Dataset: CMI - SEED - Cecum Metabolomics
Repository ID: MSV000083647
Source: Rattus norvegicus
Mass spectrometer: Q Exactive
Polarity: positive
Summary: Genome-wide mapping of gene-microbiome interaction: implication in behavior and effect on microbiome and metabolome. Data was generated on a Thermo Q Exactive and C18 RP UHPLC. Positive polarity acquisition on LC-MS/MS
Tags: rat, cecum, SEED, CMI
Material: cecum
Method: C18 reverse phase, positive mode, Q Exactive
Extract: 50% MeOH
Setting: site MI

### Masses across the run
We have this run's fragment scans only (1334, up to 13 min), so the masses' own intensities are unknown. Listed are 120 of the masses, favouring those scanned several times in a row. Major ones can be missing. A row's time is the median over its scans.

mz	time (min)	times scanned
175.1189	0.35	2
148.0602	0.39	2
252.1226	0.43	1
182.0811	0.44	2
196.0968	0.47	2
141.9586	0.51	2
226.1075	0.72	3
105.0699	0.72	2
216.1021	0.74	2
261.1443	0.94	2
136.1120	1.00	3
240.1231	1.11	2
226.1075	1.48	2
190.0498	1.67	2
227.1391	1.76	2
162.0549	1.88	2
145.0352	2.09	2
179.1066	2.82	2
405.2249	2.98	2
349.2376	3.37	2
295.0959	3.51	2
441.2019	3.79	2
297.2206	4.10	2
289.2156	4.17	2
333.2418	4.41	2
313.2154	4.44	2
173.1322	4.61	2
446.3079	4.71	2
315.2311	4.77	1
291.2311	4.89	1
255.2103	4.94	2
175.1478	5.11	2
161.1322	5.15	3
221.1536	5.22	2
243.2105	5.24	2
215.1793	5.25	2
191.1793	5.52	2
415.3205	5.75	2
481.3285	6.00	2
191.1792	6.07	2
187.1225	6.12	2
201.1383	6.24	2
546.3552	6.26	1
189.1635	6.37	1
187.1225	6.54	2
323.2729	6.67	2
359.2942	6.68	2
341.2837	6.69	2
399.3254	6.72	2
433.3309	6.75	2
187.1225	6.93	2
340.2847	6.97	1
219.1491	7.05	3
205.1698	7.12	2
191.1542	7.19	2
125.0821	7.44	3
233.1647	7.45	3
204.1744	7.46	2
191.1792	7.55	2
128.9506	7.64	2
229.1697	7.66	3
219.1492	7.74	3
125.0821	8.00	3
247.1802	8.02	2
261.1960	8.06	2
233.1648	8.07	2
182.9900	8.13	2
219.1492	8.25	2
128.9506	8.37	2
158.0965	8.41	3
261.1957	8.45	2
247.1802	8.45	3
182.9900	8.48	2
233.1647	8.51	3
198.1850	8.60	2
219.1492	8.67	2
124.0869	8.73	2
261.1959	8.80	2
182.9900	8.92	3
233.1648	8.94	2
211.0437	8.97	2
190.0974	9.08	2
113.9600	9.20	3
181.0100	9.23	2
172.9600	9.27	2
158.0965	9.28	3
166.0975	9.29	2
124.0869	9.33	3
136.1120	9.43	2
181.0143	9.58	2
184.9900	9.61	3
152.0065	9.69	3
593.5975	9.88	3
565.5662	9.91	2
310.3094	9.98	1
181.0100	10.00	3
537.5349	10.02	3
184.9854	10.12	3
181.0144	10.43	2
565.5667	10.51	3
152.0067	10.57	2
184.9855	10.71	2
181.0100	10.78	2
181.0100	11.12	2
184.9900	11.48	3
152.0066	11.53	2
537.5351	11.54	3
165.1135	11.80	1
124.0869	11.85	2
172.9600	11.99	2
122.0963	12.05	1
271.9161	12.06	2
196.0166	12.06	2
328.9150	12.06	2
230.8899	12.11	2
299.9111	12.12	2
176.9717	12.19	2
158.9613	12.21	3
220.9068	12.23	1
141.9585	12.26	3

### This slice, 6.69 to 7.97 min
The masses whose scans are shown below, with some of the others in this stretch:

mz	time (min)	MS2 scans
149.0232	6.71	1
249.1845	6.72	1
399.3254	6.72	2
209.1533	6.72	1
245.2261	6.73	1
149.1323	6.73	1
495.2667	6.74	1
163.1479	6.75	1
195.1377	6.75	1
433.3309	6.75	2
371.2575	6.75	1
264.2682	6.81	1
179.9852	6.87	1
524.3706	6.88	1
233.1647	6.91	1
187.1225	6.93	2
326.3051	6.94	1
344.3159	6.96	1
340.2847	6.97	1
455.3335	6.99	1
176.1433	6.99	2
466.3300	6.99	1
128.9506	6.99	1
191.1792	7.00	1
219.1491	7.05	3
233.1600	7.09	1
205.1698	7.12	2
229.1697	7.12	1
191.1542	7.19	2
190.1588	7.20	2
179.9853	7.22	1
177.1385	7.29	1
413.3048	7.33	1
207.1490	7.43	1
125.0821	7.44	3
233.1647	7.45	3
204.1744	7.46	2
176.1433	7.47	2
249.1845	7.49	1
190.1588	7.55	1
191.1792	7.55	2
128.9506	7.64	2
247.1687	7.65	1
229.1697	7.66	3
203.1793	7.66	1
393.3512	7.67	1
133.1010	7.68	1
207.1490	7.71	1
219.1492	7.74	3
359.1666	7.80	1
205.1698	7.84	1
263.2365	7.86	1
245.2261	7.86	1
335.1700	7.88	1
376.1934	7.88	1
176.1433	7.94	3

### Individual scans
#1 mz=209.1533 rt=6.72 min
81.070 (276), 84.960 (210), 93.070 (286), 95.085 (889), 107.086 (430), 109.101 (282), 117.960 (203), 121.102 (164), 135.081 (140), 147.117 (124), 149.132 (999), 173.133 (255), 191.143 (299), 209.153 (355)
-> Ion formula C13H21O2+; adduct and structure open.
Peak assignments:
  209.153 = C13H21O2+ (precursor)
  191.143 = C13H19O+
  173.133 = C13H17+
  149.132 = C11H17+
  147.117 = C11H15+
  135.081 = C9H11O+
  121.102 = C9H13+
  109.101 = C8H13+
  107.086 = C8H11+
  95.085 = C7H11+
  93.070 = C7H9+
  81.070 = C6H9+

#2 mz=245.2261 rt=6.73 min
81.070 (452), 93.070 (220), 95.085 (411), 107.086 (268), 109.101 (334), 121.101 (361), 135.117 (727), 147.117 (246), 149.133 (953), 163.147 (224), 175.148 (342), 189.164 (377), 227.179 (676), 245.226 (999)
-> Ion formula C18H29+; adduct and structure open.
Peak assignments:
  245.226 = C18H29+ (precursor)
  189.164 = C14H21+
  175.148 = C13H19+
  149.133 = C11H17+
  147.117 = C11H15+
  135.117 = C10H15+
  121.101 = C9H13+
  109.101 = C8H13+
  107.086 = C8H11+
  95.085 = C7H11+
  93.070 = C7H9+
  81.070 = C6H9+

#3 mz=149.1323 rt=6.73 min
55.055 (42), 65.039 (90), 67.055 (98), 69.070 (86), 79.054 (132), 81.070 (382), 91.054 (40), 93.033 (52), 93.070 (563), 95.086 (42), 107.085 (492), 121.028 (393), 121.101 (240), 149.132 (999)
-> Ion formula C11H17+; adduct and structure open.
Peak assignments:
  149.132 = C11H17+ (precursor)
  121.101 = C9H13+
  107.085 = C8H11+
  95.086 = C7H11+
  93.070 = C7H9+
  91.054 = C7H7+
  81.070 = C6H9+
  79.054 = C6H7+
  69.070 = C5H9+
  67.055 = C5H7+
  65.039 = C5H5+
  55.055 = C4H7+

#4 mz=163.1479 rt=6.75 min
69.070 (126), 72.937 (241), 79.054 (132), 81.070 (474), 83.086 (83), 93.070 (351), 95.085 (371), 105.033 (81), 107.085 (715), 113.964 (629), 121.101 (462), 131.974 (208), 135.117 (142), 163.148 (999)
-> Ion formula C12H19+; adduct and structure open.
Peak assignments:
  163.148 = C12H19+ (precursor)
  135.117 = C10H15+
  121.101 = C9H13+
  107.085 = C8H11+
  95.085 = C7H11+
  93.070 = C7H9+
  83.086 = C6H11+
  81.070 = C6H9+
  79.054 = C6H7+
  69.070 = C5H9+

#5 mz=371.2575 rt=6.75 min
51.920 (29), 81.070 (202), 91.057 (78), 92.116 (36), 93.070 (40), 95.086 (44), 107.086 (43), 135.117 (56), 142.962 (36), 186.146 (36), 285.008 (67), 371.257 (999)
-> Ion formula C24H35O3+; adduct and structure open.
Peak assignments:
  371.257 = C24H35O3+ (precursor)
  135.117 = C10H15+
  107.086 = C8H11+
  95.086 = C7H11+
  93.070 = C7H9+
  81.070 = C6H9+

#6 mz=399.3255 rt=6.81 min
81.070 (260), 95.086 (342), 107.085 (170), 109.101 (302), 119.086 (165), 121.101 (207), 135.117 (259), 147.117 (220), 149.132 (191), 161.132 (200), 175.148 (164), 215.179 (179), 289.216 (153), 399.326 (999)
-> Level 3: related to the [M+H-2H2O]+ ion of ChenoDeoxyCholic acid, CC(CCC(=O)O)C1CCC2C3C(O)CC4CC(O)CCC4(C)C3CCC12C, with +C3H6 (+42.0470 Da). That gives C27H43O2+. The formula is firmer than the structure.
Peak assignments:
  399.326 = C27H43O2+ (precursor)
  289.216 = C19H29O2+
  215.179 = C16H23+
  175.148 = C13H19+
  161.132 = C12H17+
  149.132 = C11H17+
  147.117 = C11H15+
  135.117 = C10H15+
  121.101 = C9H13+
  119.086 = C9H11+
  109.101 = C8H13+
  107.085 = C8H11+
  95.086 = C7H11+
  81.070 = C6H9+

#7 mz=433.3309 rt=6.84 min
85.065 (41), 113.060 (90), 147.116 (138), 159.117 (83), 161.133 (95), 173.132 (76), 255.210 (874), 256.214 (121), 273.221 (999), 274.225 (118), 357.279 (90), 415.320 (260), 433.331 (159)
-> Ion formula C27H45O4+; adduct and structure open.
Peak assignments:
  433.331 = C27H45O4+ (precursor)
  415.320 = C27H43O3+
  357.279 = C24H37O2+
  273.221 = C19H29O+
  255.210 = C19H27+
  173.132 = C13H17+
  161.133 = C12H17+
  159.117 = C12H15+
  147.116 = C11H15+
  113.060 = C6H9O2+
  85.065 = C5H9O+

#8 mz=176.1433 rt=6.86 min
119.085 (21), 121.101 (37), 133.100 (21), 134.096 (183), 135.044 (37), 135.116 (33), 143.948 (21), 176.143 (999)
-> Ion formula C12H18N+; adduct and structure open.
Peak assignments:
  176.143 = C12H18N+ (precursor)
  135.116 = C10H15+
  134.096 = C9H12N+
  133.100 = C10H13+
  121.101 = C9H13+
  119.085 = C9H11+

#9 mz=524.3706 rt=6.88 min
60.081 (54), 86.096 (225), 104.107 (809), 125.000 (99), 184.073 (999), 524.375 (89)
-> Fragments are those of a lysophosphatidylcholine. Mass fits LPC 18:0, C26H54NO7P, as [M+H]+. Branching and the place of the chain on the backbone are not determined.
Peak assignments:
  524.375 = C26H55NO7P+ (precursor)
  184.073 = C5H15NO4P+
  125.000 = C2H6O4P+
  104.107 = C5H14NO+
  86.096 = C5H12N+
  60.081 = C3H10N+

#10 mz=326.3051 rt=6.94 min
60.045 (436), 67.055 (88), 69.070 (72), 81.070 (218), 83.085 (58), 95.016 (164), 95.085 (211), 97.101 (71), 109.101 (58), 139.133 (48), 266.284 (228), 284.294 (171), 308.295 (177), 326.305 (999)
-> Ion formula C20H40NO2+; adduct and structure open.
Peak assignments:
  326.305 = C20H40NO2+ (precursor)
  308.295 = C20H38NO+
  284.294 = C18H38NO+
  266.284 = C18H36N+
  109.101 = C8H13+
  97.101 = C7H13+
  95.085 = C7H11+
  83.085 = C6H11+
  81.070 = C6H9+
  69.070 = C5H9+
  67.055 = C5H7+
  60.045 = C2H6NO+

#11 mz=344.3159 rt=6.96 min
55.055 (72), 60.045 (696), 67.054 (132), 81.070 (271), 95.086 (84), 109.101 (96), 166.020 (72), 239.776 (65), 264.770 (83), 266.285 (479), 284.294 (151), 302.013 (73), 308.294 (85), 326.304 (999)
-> Likely the lipid Cer 20:0;O2 (C20H41NO3, [M+H]+).
Peak assignments:
  326.304 = C20H40NO2+
  308.294 = C20H38NO+
  284.294 = C18H38NO+
  266.285 = C18H36N+
  109.101 = C8H13+
  95.086 = C7H11+
  81.070 = C6H9+
  67.054 = C5H7+
  60.045 = C2H6NO+
  55.055 = C4H7+

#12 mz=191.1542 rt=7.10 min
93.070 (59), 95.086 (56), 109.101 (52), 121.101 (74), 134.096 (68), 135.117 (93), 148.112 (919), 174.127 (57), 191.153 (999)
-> C12H19N2+; most likely C12H18N2 as [M+H]+. No structure assigned.
Ranked candidates for C12H18N2 [M+H]+:
  1-(2,3-dimethylphenyl)piperazine, Cc1cccc(N2CCNCC2)c1C, p=0.07
  1-(3,4-dimethylphenyl)piperazine, Cc1ccc(N2CCNCC2)cc1C, p=0.04
  1-(3,5-dimethylphenyl)piperazine, Cc1cc(C)cc(N2CCNCC2)c1, p=0.04
  none of these, p=0.85
Peak assignments:
  191.153 = C12H19N2+ (precursor)
  174.127 = C12H16N+
  148.112 = C10H14N+
  135.117 = C10H15+
  134.096 = C9H12N+
  121.101 = C9H13+
  109.101 = C8H13+
  95.086 = C7H11+
  93.070 = C7H9+

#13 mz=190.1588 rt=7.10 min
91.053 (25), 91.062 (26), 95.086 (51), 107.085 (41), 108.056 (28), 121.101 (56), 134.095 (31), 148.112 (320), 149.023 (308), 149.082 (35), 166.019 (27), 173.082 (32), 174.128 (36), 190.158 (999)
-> Ion formula C13H20N+; adduct and structure open.
Ranked candidates for C13H19N [M+H]+:
  3,3-dimethyl-6-propan-2-yl-1,2-dihydroindole, CC(C)c1ccc2c(c1)NCC2(C)C, p=0.04
  2-methyl-8-propan-2-yl-1,2,3,4-tetrahydroquinoline, CC1CCc2cccc(C(C)C)c2N1, p=0.04
  3,3-dimethyl-7-propan-2-yl-1,2-dihydroindole, CC(C)c1cccc2c1NCC2(C)C, p=0.04
  none of these, p=0.88
Peak assignments:
  190.158 = C13H20N+ (precursor)
  174.128 = C12H16N+
  148.112 = C10H14N+
  121.101 = C9H13+
  107.085 = C8H11+
  95.086 = C7H11+
  91.053 = C7H7+

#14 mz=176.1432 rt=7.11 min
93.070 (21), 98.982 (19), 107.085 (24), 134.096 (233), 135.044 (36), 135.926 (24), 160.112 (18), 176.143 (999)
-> Ion formula C12H18N+; adduct and structure open.
Peak assignments:
  176.143 = C12H18N+ (precursor)
  160.112 = C11H14N+
  134.096 = C9H12N+
  107.085 = C8H11+
  93.070 = C7H9+

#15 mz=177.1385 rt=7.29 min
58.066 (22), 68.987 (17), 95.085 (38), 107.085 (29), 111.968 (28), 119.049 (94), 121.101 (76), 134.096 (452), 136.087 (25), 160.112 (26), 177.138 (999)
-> C11H17N2+; most likely C11H16N2 as [M+H]+. No structure assigned.
Ranked candidates for C11H16N2 [M+H]+:
  1-(3-Methylphenyl)piperazine, Cc1cccc(N2CCNCC2)c1, p=0.20
  1-(4-methylphenyl)piperazine, Cc1ccc(N2CCNCC2)cc1, p=0.05
  Ortho-Methylphenylpiperazine, Cc1ccccc1N1CCNCC1, p=0.03
  1-methyl-3-phenylpiperazine, CN1CCNC(c2ccccc2)C1, p=0.03
  none of these, p=0.69
Peak assignments:
  177.138 = C11H17N2+ (precursor)
  160.112 = C11H14N+
  134.096 = C9H12N+
  121.101 = C9H13+
  107.085 = C8H11+
  95.085 = C7H11+
  58.066 = C3H8N+

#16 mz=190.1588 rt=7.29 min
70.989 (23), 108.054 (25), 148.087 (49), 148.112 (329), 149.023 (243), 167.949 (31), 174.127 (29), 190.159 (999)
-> Ion formula C13H20N+; adduct and structure open.
Ranked candidates for C13H19N [M+H]+:
  3,3-dimethyl-6-propan-2-yl-1,2-dihydroindole, CC(C)c1ccc2c(c1)NCC2(C)C, p=0.04
  2-methyl-8-propan-2-yl-1,2,3,4-tetrahydroquinoline, CC1CCc2cccc(C(C)C)c2N1, p=0.04
  3,3-dimethyl-7-propan-2-yl-1,2-dihydroindole, CC(C)c1cccc2c1NCC2(C)C, p=0.04
  none of these, p=0.88
Peak assignments:
  190.159 = C13H20N+ (precursor)
  174.127 = C12H16N+
  148.112 = C10H14N+

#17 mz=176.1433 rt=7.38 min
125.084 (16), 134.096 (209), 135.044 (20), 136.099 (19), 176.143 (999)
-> Ion formula C12H18N+; adduct and structure open.
Peak assignments:
  176.143 = C12H18N+ (precursor)
  134.096 = C9H12N+

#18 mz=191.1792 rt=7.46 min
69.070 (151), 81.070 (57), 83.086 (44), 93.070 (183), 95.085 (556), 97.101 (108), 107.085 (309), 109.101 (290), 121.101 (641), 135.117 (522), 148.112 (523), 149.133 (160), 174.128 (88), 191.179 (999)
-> Ion formula C14H23+; adduct and structure open.
Peak assignments:
  191.179 = C14H23+ (precursor)
  149.133 = C11H17+
  135.117 = C10H15+
  121.101 = C9H13+
  109.101 = C8H13+
  107.085 = C8H11+
  97.101 = C7H13+
  95.085 = C7H11+
  93.070 = C7H9+
  83.086 = C6H11+
  81.070 = C6H9+
  69.070 = C5H9+

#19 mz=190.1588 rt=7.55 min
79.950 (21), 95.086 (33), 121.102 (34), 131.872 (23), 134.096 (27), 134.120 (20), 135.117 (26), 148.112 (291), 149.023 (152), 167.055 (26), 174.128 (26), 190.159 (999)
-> Ion formula C13H20N+; adduct and structure open.
Ranked candidates for C13H19N [M+H]+:
  3,3-dimethyl-6-propan-2-yl-1,2-dihydroindole, CC(C)c1ccc2c(c1)NCC2(C)C, p=0.04
  2-methyl-8-propan-2-yl-1,2,3,4-tetrahydroquinoline, CC1CCc2cccc(C(C)C)c2N1, p=0.04
  3,3-dimethyl-7-propan-2-yl-1,2-dihydroindole, CC(C)c1cccc2c1NCC2(C)C, p=0.04
  none of these, p=0.88
Peak assignments:
  190.159 = C13H20N+ (precursor)
  174.128 = C12H16N+
  148.112 = C10H14N+
  135.117 = C10H15+
  134.096 = C9H12N+
  121.102 = C9H13+
  95.086 = C7H11+

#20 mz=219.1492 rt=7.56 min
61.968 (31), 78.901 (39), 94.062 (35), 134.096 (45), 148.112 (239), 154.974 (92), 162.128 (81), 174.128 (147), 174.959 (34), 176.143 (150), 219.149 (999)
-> C13H19N2O+; most likely C13H18N2O as [M+H]+. No structure assigned.
Peak assignments:
  219.149 = C13H19N2O+ (precursor)
  176.143 = C12H18N+
  174.128 = C12H16N+
  162.128 = C11H16N+
  148.112 = C10H14N+
  134.096 = C9H12N+

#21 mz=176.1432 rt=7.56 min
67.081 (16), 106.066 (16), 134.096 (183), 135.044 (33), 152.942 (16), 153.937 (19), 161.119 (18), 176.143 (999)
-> Ion formula C12H18N+; adduct and structure open.
Peak assignments:
  176.143 = C12H18N+ (precursor)
  134.096 = C9H12N+

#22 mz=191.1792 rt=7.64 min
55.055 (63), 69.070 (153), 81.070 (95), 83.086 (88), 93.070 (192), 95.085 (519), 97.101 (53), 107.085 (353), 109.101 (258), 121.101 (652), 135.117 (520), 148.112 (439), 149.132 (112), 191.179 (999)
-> Ion formula C14H23+; adduct and structure open.
Peak assignments:
  191.179 = C14H23+ (precursor)
  149.132 = C11H17+
  135.117 = C10H15+
  121.101 = C9H13+
  109.101 = C8H13+
  107.085 = C8H11+
  97.101 = C7H13+
  95.085 = C7H11+
  93.070 = C7H9+
  83.086 = C6H11+
  81.070 = C6H9+
  69.070 = C5H9+
  55.055 = C4H7+

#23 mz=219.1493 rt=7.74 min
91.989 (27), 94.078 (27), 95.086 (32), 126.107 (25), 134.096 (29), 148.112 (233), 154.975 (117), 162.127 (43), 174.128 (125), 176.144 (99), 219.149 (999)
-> C13H19N2O+; most likely C13H18N2O as [M+H]+. No structure assigned.
Peak assignments:
  219.149 = C13H19N2O+ (precursor)
  176.144 = C12H18N+
  174.128 = C12H16N+
  162.127 = C11H16N+
  148.112 = C10H14N+
  134.096 = C9H12N+
  95.086 = C7H11+

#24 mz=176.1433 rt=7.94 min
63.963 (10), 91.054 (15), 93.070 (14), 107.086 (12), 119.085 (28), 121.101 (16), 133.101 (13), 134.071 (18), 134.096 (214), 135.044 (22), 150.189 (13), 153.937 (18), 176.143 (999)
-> Ion formula C12H18N+; adduct and structure open.
Peak assignments:
  176.143 = C12H18N+ (precursor)
  134.096 = C9H12N+
  133.101 = C10H13+
  121.101 = C9H13+
  119.085 = C9H11+
  107.086 = C8H11+
  93.070 = C7H9+
  91.054 = C7H7+

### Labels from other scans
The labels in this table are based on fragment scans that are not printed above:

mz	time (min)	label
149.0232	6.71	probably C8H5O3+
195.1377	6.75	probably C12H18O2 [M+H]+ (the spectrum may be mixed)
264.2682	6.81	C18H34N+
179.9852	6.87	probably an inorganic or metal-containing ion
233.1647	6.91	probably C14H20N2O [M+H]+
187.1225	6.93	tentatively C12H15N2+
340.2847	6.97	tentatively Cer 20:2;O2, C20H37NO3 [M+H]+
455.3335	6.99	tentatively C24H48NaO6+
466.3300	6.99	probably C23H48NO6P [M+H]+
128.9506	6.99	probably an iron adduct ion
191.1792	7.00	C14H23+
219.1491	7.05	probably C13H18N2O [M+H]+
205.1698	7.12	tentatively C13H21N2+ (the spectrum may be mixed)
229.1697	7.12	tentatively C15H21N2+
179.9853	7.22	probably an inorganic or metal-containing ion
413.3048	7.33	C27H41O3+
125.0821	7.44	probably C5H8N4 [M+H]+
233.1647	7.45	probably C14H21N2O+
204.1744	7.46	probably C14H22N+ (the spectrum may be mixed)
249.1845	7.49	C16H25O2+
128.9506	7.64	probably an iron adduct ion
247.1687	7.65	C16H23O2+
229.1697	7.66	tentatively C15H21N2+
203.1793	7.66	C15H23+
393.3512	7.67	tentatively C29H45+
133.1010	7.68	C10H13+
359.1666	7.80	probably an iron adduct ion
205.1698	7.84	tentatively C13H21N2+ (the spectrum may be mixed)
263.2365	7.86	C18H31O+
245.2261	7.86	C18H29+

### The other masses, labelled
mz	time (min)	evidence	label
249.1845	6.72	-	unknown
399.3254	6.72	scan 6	C27H43O2+
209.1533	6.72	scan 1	C13H21O2+
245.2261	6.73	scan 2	C18H29+
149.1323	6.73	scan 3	C11H17+
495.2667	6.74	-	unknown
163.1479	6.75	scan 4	C12H19+
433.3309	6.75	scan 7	C27H45O4+
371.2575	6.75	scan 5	C24H35O3+
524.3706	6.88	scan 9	LPC 18:0, C26H54NO7P [M+H]+
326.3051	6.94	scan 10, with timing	probably [M+H-H2O]+ of the molecule that gives 344.3159 (likely Cer 20:0;O2)
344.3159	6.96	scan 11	likely Cer 20:0;O2, C20H41NO3 [M+H]+
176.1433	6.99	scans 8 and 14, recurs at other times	C12H18N+ (perhaps background, or a peak's tail)
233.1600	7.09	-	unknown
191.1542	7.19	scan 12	probably C12H18N2 [M+H]+
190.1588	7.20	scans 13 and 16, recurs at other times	C13H20N+ (perhaps background, or a peak's tail)
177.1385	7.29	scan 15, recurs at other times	probably C11H16N2 [M+H]+ (perhaps background, or a peak's tail)
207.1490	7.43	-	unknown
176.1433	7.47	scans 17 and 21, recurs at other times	C12H18N+ (perhaps background, or a peak's tail)
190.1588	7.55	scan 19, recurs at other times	C13H20N+ (perhaps background, or a peak's tail)
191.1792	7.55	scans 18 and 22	C14H23+
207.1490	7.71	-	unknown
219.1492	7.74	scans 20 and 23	probably C13H18N2O [M+H]+
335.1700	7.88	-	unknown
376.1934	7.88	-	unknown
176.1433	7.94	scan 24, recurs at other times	C12H18N+ (perhaps background, or a peak's tail)

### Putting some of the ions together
- At 6.96 min, 2 masses probably come from one molecule, likely Cer 20:0;O2 (C20H41NO3): 344.3159 [M+H]+ and 326.3051 [M+H-H2O]+.